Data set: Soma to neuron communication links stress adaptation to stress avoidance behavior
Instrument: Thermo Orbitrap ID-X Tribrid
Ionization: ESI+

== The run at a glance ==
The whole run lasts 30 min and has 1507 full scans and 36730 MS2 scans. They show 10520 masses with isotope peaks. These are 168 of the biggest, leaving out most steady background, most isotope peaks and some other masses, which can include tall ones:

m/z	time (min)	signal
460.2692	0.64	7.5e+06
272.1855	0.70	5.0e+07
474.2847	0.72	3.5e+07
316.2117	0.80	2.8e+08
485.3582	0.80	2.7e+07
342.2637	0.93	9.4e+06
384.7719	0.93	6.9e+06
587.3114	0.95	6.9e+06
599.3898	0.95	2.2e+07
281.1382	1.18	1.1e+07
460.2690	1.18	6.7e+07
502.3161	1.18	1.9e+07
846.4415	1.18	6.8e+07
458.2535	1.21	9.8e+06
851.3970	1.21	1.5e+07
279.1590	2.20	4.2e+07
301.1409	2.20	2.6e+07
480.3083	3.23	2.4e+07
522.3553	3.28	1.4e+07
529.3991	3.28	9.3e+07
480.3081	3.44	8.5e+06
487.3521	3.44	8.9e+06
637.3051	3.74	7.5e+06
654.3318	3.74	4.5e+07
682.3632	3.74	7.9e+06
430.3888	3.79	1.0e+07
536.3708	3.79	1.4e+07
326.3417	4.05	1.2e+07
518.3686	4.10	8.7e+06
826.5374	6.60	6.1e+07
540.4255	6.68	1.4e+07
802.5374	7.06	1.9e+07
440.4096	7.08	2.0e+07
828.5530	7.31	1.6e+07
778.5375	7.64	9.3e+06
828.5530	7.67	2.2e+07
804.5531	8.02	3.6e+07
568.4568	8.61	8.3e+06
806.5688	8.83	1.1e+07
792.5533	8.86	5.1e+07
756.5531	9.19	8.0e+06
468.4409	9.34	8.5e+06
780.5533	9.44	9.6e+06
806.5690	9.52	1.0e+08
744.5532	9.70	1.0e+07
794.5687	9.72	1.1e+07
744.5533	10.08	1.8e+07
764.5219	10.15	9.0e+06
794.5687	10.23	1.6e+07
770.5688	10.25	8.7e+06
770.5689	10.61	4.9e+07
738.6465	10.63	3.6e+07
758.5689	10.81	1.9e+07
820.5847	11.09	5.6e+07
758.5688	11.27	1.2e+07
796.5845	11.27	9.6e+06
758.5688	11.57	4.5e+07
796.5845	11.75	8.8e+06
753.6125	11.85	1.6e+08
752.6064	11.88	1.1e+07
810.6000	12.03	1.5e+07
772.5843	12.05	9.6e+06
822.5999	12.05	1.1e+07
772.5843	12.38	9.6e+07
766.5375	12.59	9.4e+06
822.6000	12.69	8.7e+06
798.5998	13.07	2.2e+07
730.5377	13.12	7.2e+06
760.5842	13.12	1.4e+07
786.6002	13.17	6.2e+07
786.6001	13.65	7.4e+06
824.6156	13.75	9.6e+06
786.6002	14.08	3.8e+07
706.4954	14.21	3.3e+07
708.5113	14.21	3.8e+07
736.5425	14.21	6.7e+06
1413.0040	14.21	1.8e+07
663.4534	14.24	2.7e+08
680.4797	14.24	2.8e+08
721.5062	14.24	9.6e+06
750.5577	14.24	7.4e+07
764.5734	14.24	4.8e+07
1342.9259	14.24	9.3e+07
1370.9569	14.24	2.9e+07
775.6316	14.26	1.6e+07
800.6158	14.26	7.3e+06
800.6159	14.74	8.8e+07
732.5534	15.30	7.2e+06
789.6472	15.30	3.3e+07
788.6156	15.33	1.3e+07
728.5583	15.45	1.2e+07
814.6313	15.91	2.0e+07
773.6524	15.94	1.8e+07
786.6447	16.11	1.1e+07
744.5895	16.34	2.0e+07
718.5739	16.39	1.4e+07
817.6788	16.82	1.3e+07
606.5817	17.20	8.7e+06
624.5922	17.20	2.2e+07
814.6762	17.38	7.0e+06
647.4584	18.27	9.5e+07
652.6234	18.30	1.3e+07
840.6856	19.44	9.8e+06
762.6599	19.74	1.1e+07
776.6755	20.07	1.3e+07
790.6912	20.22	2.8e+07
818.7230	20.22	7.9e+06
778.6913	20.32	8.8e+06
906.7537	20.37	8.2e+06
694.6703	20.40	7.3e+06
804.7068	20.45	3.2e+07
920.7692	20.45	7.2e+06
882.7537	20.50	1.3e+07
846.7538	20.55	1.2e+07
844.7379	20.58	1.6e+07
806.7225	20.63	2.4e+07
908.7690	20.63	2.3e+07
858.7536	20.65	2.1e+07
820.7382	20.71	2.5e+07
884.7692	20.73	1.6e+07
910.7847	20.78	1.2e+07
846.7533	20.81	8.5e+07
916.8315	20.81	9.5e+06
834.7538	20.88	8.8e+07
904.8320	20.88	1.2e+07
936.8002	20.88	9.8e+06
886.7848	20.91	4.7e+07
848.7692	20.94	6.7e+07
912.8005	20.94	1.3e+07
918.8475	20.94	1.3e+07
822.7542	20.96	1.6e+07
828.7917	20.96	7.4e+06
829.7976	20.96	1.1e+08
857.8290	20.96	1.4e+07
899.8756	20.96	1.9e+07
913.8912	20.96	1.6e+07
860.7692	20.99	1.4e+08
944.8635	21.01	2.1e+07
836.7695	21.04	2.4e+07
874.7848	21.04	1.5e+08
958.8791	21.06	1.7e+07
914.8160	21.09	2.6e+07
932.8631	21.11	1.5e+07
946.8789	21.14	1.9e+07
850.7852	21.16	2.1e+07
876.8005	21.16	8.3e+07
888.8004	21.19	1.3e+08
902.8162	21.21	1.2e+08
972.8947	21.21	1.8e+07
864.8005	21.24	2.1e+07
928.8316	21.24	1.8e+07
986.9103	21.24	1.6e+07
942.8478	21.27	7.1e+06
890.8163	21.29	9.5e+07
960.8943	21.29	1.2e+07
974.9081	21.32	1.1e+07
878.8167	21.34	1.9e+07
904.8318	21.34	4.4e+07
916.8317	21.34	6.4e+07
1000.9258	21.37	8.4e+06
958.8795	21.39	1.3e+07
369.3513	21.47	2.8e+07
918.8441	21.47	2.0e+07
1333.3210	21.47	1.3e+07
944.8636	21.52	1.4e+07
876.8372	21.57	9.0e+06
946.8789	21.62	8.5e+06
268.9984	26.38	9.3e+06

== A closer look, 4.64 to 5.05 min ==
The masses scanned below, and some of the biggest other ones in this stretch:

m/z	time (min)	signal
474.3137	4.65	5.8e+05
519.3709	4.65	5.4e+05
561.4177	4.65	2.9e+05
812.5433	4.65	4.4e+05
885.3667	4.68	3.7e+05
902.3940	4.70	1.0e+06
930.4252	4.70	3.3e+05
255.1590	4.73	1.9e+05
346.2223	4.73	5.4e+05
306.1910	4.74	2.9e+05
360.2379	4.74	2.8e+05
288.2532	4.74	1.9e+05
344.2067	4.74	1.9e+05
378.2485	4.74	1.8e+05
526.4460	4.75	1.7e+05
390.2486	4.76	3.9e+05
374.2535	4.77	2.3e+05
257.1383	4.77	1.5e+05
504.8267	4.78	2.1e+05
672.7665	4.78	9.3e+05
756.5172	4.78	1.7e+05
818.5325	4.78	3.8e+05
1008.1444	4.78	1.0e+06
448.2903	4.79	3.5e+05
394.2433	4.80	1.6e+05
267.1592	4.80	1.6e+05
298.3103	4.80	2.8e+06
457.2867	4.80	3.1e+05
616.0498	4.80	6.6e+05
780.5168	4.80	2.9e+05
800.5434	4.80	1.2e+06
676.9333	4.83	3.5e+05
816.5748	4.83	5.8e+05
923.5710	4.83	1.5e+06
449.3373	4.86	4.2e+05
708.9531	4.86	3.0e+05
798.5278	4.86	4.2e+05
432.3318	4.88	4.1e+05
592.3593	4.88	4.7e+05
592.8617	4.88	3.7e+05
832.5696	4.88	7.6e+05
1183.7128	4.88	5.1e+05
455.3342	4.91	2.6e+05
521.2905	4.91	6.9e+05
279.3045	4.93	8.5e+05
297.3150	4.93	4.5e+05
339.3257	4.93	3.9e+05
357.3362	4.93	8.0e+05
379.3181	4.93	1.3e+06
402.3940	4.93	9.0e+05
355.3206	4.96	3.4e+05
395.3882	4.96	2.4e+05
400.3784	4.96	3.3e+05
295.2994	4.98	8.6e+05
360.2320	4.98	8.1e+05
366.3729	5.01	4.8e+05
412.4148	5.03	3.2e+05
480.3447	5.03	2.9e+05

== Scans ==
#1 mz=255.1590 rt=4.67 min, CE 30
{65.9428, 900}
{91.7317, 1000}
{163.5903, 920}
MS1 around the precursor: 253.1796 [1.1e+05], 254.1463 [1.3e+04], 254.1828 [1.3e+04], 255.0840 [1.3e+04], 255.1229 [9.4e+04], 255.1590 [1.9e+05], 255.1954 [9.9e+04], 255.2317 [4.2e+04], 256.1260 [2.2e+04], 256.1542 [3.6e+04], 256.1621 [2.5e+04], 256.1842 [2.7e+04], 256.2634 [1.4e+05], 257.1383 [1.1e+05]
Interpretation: Best ion formula, uncertain: C14H23O4+. A better scan would help confirm this. Much of the strong signal is not assigned to this ion. The spectrum may be mixed.

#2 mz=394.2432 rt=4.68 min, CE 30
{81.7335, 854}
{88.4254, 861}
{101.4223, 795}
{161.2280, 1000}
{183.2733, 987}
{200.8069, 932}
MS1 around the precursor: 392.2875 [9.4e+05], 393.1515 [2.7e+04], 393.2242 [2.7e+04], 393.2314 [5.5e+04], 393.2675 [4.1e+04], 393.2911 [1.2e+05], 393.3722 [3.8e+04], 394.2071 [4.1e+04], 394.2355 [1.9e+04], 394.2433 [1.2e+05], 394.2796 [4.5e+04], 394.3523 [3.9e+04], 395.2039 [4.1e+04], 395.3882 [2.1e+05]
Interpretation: Best ion formula, uncertain: C18H36NO8+. This ion alone may not settle the call. Much of the strong signal is not assigned to this ion. The spectrum may be mixed.

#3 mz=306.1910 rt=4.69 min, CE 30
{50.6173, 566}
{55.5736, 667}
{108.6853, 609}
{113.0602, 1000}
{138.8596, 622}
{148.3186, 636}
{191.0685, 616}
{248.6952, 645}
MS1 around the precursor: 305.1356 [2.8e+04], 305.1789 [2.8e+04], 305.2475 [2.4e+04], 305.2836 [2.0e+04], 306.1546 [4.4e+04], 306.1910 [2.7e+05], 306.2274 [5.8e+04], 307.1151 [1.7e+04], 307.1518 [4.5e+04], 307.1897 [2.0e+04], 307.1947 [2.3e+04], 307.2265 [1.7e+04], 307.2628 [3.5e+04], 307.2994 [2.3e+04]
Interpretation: Best ion formula, uncertain: C14H28NO6+. A better scan would help confirm this. Much of the strong signal is not assigned to this ion.

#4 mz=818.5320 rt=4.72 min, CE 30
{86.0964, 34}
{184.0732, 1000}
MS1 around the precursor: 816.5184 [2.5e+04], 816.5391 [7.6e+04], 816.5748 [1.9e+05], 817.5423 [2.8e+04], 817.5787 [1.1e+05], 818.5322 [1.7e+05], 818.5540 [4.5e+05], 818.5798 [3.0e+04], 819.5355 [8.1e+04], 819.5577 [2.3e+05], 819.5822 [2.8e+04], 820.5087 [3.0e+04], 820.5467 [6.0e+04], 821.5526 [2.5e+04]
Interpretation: Lipid PC 38:8;O (C46H76NO9P, [M+H]+); chains and positions are not fixed.
Peaks: m/z 184.0732 C5H15NO4P+

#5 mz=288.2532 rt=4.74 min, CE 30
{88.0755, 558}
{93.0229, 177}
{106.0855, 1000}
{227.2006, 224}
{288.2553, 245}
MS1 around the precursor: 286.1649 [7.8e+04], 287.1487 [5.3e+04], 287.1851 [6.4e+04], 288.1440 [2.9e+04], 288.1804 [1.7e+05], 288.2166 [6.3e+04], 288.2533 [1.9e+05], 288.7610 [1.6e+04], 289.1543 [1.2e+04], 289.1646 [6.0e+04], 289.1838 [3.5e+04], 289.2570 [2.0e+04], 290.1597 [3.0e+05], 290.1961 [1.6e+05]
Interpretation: Lauryl diethanolamide, CCCCCCCCCCCC(=O)N(CCO)CCO or a close isomer (C16H33NO3, [M+H]+). Likely class: Fatty Acyls.
Structure candidates for C16H33NO3 [M+H]+, most likely first: Lauryl diethanolamide, CCCCCCCCCCCC(=O)N(CCO)CCO, p=0.16 | something else, p=0.84
Peaks: m/z 88.0755 C4H10NO+ | m/z 106.0855 C4H12NO2+ | m/z 227.2006 C14H27O2+ loss of C2H7NO | m/z 288.2553 C16H34NO3+ (precursor)

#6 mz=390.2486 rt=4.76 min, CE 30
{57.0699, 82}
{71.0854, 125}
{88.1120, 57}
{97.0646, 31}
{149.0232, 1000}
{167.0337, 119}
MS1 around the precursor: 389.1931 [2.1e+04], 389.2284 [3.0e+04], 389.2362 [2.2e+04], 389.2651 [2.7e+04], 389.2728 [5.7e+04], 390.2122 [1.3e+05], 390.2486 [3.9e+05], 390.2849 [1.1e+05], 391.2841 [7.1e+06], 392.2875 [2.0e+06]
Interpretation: Low-mass fragments fit 88.1120 C5H14N+, 71.0854 C5H11+, 57.0699 C4H9+.

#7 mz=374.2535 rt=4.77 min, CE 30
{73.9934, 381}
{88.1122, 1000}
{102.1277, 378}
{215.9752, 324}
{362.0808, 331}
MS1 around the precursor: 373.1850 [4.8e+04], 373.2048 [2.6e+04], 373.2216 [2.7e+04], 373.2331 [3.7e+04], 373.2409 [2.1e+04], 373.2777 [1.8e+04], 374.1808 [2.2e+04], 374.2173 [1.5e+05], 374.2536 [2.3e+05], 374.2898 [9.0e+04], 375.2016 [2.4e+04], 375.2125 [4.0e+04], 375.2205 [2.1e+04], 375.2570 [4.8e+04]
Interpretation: Best ion formula, uncertain: C19H36NO6+. The spectrum may be mixed.
Peaks: m/z 88.1122 C5H14N+ | m/z 102.1277 C6H16N+

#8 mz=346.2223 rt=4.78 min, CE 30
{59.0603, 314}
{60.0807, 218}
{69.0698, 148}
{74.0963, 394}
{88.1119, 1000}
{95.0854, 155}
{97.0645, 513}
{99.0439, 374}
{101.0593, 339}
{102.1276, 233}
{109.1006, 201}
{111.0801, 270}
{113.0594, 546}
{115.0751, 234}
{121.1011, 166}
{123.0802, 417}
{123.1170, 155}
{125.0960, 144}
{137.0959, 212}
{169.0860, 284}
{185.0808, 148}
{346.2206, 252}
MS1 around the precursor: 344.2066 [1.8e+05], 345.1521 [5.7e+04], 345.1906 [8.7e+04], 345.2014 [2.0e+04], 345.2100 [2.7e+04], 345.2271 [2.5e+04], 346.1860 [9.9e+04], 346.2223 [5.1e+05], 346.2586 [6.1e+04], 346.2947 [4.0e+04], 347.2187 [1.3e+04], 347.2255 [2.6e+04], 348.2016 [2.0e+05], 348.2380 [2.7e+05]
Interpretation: Best ion formula, uncertain: C17H32NO6+. A better scan would help confirm this.
Peaks: m/z 60.0807 C3H10N+ | m/z 69.0698 C5H9+ | m/z 74.0963 C4H12N+ | m/z 88.1119 C5H14N+ | m/z 95.0854 C7H11+ | m/z 97.0645 C6H9O+ | m/z 99.0439 C5H7O2+ | m/z 101.0593 C5H9O2+ | m/z 102.1276 C6H16N+ | m/z 109.1006 C8H13+ | m/z 111.0801 C7H11O+ | m/z 113.0594 C6H9O2+ | m/z 115.0751 C6H11O2+ | m/z 121.1011 C9H13+ | m/z 123.0802 C8H11O+ | m/z 123.1170 C9H15+ | m/z 125.0960 C8H13O+ | m/z 137.0959 C9H13O+ | m/z 169.0860 C9H13O3+ | m/z 185.0808 C9H13O4+ | m/z 346.2206 C17H32NO6+ (precursor)

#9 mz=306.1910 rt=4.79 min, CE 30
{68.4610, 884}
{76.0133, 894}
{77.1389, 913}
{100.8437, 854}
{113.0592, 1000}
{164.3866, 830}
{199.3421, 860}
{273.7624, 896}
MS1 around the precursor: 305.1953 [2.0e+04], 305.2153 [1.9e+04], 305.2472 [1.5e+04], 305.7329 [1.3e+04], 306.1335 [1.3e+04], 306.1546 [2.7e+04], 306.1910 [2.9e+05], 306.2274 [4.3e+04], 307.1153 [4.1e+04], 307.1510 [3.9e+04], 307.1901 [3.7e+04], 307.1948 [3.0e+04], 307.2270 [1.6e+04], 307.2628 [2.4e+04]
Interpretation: Best ion formula, uncertain: C14H28NO6+. A better scan would help confirm this. Much of the strong signal is not assigned to this ion.

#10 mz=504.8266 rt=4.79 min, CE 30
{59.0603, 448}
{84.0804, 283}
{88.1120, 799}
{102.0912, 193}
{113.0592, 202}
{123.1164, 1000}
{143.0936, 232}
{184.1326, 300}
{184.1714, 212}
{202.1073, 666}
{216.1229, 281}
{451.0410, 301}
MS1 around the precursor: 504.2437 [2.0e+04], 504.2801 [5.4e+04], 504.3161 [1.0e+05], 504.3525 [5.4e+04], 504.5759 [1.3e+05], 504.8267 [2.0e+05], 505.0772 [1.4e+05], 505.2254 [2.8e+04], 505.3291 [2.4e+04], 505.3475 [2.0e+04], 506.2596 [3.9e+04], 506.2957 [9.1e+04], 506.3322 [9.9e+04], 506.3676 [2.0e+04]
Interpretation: Low-mass fragments fit 123.1164 C9H15+, 113.0592 C6H9O2+, 102.0912 C5H12NO+, 88.1120 C5H14N+, 84.0804 C5H10N+, 59.0603 C2H7N2+. Possible markers: 84.0804 (lysine or pipecolate immonium). The spectrum may be mixed.

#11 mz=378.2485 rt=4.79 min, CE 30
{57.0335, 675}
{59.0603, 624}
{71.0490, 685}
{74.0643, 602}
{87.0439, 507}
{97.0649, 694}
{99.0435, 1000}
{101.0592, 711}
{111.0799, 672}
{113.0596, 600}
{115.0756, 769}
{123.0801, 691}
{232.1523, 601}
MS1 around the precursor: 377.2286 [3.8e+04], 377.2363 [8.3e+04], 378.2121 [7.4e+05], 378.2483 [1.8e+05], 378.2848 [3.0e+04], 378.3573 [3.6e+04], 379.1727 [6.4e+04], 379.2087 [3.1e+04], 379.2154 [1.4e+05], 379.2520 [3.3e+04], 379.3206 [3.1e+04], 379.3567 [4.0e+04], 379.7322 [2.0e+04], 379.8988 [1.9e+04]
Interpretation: Best ion formula, uncertain: C18H36NO7+. The spectrum may be mixed.
Peaks: m/z 57.0335 C3H5O+ | m/z 71.0490 C4H7O+ | m/z 87.0439 C4H7O2+ | m/z 97.0649 C6H9O+ | m/z 99.0435 C5H7O2+ | m/z 101.0592 C5H9O2+ | m/z 111.0799 C7H11O+ | m/z 113.0596 C6H9O2+ | m/z 115.0756 C6H11O2+ | m/z 123.0801 C8H11O+

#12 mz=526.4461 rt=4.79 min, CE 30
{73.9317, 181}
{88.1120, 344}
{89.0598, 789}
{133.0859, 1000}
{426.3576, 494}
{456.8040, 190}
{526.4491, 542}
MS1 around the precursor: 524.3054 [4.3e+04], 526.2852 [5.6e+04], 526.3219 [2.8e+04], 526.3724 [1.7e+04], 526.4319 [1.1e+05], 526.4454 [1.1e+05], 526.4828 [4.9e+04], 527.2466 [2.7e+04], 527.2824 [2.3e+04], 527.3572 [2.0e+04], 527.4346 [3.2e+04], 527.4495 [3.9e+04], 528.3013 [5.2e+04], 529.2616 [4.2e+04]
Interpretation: Low-mass fragments fit 133.0859 C6H13O3+, 89.0598 C4H9O2+, 88.1120 C5H14N+. Possible markers: 133.0859 (polyethylene glycol unit), 89.0598 (polyethylene glycol unit). The spectrum may be mixed.

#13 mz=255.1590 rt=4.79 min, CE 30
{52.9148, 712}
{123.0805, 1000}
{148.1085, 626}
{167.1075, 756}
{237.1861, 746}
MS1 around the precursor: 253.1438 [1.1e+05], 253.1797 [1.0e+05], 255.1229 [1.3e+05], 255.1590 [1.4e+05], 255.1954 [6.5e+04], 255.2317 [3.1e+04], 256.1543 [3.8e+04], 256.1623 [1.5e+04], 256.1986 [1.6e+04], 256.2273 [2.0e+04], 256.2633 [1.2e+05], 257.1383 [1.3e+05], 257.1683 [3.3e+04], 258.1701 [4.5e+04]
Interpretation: Best ion formula, uncertain: C14H23O4+. A better scan would help confirm this. The spectrum may be mixed.

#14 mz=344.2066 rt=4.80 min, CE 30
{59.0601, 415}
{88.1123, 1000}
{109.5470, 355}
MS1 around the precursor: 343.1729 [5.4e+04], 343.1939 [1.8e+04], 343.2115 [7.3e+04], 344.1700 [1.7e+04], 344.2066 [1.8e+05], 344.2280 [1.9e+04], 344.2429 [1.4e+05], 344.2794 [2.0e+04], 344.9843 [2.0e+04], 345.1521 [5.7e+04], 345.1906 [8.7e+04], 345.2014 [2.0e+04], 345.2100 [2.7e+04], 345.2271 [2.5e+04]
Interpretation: Best ion formula, uncertain: C17H30NO6+. A better scan would help confirm this. The spectrum may be mixed.
Peaks: m/z 88.1123 C5H14N+

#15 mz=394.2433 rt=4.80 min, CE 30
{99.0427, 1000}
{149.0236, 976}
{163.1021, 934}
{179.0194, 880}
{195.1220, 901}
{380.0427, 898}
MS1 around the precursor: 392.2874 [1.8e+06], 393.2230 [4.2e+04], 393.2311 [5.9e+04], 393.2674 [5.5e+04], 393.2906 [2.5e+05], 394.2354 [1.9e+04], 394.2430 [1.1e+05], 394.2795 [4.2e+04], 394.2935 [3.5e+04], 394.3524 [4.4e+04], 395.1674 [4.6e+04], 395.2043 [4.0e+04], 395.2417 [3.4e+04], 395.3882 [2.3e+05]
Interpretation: Best ion formula, uncertain: C18H36NO8+. This ion alone may not settle the call. The spectrum may be mixed.

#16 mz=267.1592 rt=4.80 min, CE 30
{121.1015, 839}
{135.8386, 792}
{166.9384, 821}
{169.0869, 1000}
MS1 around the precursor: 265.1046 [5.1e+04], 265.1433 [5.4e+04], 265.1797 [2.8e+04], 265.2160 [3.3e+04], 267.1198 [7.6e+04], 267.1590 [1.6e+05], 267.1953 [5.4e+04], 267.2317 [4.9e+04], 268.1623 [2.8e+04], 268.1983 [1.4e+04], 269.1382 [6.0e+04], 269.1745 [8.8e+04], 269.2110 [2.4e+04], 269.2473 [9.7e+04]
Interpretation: The ion is C15H23O4+. A better scan would help confirm this. The spectrum may be mixed.

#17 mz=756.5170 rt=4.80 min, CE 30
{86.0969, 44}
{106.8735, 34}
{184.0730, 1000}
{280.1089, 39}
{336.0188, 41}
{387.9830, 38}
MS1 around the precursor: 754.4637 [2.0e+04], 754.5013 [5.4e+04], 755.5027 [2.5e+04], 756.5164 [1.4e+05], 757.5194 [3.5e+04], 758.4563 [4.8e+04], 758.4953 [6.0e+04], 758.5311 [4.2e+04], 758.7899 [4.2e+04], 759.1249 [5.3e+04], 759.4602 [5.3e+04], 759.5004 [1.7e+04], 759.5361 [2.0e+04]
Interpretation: A weak lead: PS O-35:4, C41H74NO9P, [M+H]+.
Peaks: m/z 86.0969 C5H12N+ | m/z 184.0730 C5H15NO4P+

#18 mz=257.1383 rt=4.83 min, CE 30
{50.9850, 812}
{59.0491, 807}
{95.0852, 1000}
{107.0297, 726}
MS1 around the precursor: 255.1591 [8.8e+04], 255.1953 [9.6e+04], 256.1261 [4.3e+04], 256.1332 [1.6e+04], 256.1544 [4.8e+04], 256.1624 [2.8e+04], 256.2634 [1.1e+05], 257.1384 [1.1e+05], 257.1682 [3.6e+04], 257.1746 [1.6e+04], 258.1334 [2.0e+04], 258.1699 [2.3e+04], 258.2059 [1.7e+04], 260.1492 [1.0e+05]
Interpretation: The ion is C13H21O5+. This ion alone may not settle the call.
Peaks: m/z 59.0491 C3H7O+ | m/z 95.0852 C7H11+

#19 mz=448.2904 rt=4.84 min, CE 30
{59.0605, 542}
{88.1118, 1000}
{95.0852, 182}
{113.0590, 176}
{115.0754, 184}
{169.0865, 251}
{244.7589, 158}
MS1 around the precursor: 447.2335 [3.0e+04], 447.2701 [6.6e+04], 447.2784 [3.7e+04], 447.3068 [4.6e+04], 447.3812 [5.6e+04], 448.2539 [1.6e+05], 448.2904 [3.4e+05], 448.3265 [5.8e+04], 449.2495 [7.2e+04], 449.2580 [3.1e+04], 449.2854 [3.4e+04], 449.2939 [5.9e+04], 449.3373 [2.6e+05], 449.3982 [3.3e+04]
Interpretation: Low-mass fragments fit 115.0754 C6H11O2+, 95.0852 C7H11+, 88.1118 C5H14N+, 59.0605 C2H7N2+.

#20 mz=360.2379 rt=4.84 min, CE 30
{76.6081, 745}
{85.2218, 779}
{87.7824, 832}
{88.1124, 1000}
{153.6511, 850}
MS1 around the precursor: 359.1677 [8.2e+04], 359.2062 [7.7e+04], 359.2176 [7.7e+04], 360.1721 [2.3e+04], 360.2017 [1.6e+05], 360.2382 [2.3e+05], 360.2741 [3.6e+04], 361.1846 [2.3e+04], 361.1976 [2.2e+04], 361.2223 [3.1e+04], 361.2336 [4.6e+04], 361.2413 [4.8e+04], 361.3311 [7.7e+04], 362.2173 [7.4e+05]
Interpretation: Best ion formula, uncertain: C18H34NO6+. A better scan would help confirm this. Much of the strong signal is not assigned to this ion. The spectrum may be mixed.

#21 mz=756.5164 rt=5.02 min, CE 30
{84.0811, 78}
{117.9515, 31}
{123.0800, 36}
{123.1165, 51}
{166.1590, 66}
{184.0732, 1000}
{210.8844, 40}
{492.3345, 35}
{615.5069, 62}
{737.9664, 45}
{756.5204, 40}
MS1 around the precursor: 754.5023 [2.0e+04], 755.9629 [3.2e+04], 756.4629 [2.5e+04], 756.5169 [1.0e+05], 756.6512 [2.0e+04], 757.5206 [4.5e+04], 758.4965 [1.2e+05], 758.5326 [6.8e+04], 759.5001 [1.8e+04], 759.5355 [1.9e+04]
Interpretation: The ion is C41H75NO9P+. Likely class: Glycerophospholipids.
Peaks: m/z 84.0811 C5H10N+ | m/z 123.1165 C9H15+ | m/z 166.1590 C11H20N+ | m/z 184.0732 C5H15NO4P+ | m/z 756.5204 C41H75NO9P+ (precursor)

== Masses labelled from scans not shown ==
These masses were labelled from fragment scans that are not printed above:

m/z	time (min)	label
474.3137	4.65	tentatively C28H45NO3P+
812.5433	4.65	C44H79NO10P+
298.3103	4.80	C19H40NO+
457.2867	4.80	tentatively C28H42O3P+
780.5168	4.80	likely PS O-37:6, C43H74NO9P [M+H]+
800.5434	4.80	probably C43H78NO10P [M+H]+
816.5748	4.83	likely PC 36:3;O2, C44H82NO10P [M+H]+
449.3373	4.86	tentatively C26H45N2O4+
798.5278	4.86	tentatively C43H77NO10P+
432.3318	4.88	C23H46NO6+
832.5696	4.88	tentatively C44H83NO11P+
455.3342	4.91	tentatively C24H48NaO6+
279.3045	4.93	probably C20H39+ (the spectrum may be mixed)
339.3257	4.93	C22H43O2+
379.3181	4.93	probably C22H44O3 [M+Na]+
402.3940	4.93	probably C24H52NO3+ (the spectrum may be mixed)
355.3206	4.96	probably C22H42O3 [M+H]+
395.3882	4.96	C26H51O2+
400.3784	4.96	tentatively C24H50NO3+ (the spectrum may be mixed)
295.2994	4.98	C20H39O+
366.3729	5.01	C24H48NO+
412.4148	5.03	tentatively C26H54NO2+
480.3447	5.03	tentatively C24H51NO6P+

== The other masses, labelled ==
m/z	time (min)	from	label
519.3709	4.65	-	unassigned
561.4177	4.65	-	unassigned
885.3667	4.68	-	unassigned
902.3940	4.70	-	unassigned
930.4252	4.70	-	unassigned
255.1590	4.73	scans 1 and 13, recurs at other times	tentatively C14H23O4+ (the spectrum may be mixed) (perhaps background, or a peak's tail)
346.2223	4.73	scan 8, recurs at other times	tentatively C17H32NO6+ (perhaps background, or a peak's tail)
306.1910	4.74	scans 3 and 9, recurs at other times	tentatively C14H28NO6+ (the spectrum may be mixed) (perhaps background, or a peak's tail)
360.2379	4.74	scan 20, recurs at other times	tentatively C18H34NO6+ (the spectrum may be mixed) (perhaps background, or a peak's tail)
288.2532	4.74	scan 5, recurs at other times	Lauryl diethanolamide or an isomer, C16H33NO3 [M+H]+, usually a lab contaminant (perhaps background, or a peak's tail)
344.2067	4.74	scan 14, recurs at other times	tentatively C17H30NO6+ (the spectrum may be mixed) (perhaps background, or a peak's tail)
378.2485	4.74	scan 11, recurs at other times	tentatively C18H36NO7+ (the spectrum may be mixed) (perhaps background, or a peak's tail)
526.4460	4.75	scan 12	unassigned
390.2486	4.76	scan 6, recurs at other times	unassigned (perhaps background, or a peak's tail)
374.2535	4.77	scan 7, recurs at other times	tentatively C19H36NO6+ (the spectrum may be mixed) (perhaps background, or a peak's tail)
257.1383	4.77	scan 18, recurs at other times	probably C13H21O5+ (perhaps background, or a peak's tail)
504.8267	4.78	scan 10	unassigned
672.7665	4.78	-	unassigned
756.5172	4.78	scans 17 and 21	tentatively PS O-35:4, C41H74NO9P [M+H]+
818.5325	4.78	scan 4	PC 38:8;O, C46H76NO9P [M+H]+
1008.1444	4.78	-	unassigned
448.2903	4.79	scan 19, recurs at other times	unassigned (perhaps background, or a peak's tail)
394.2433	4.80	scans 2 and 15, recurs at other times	tentatively C18H36NO8+ (the spectrum may be mixed) (perhaps background, or a peak's tail)
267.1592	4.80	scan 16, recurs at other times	probably C15H23O4+ (the spectrum may be mixed) (perhaps background, or a peak's tail)
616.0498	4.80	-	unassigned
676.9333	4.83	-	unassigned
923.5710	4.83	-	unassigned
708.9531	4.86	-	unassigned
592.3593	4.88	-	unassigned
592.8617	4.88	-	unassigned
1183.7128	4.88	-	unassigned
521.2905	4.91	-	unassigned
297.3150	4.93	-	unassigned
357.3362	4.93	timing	probably [M+H]+ of the molecule that gives 379.3181 (C22H44O3)
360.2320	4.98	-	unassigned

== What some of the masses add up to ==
- At 4.93 min, 2 masses probably come from one molecule, C22H44O3: 379.3181 [M+Na]+ and 357.3362 [M+H]+.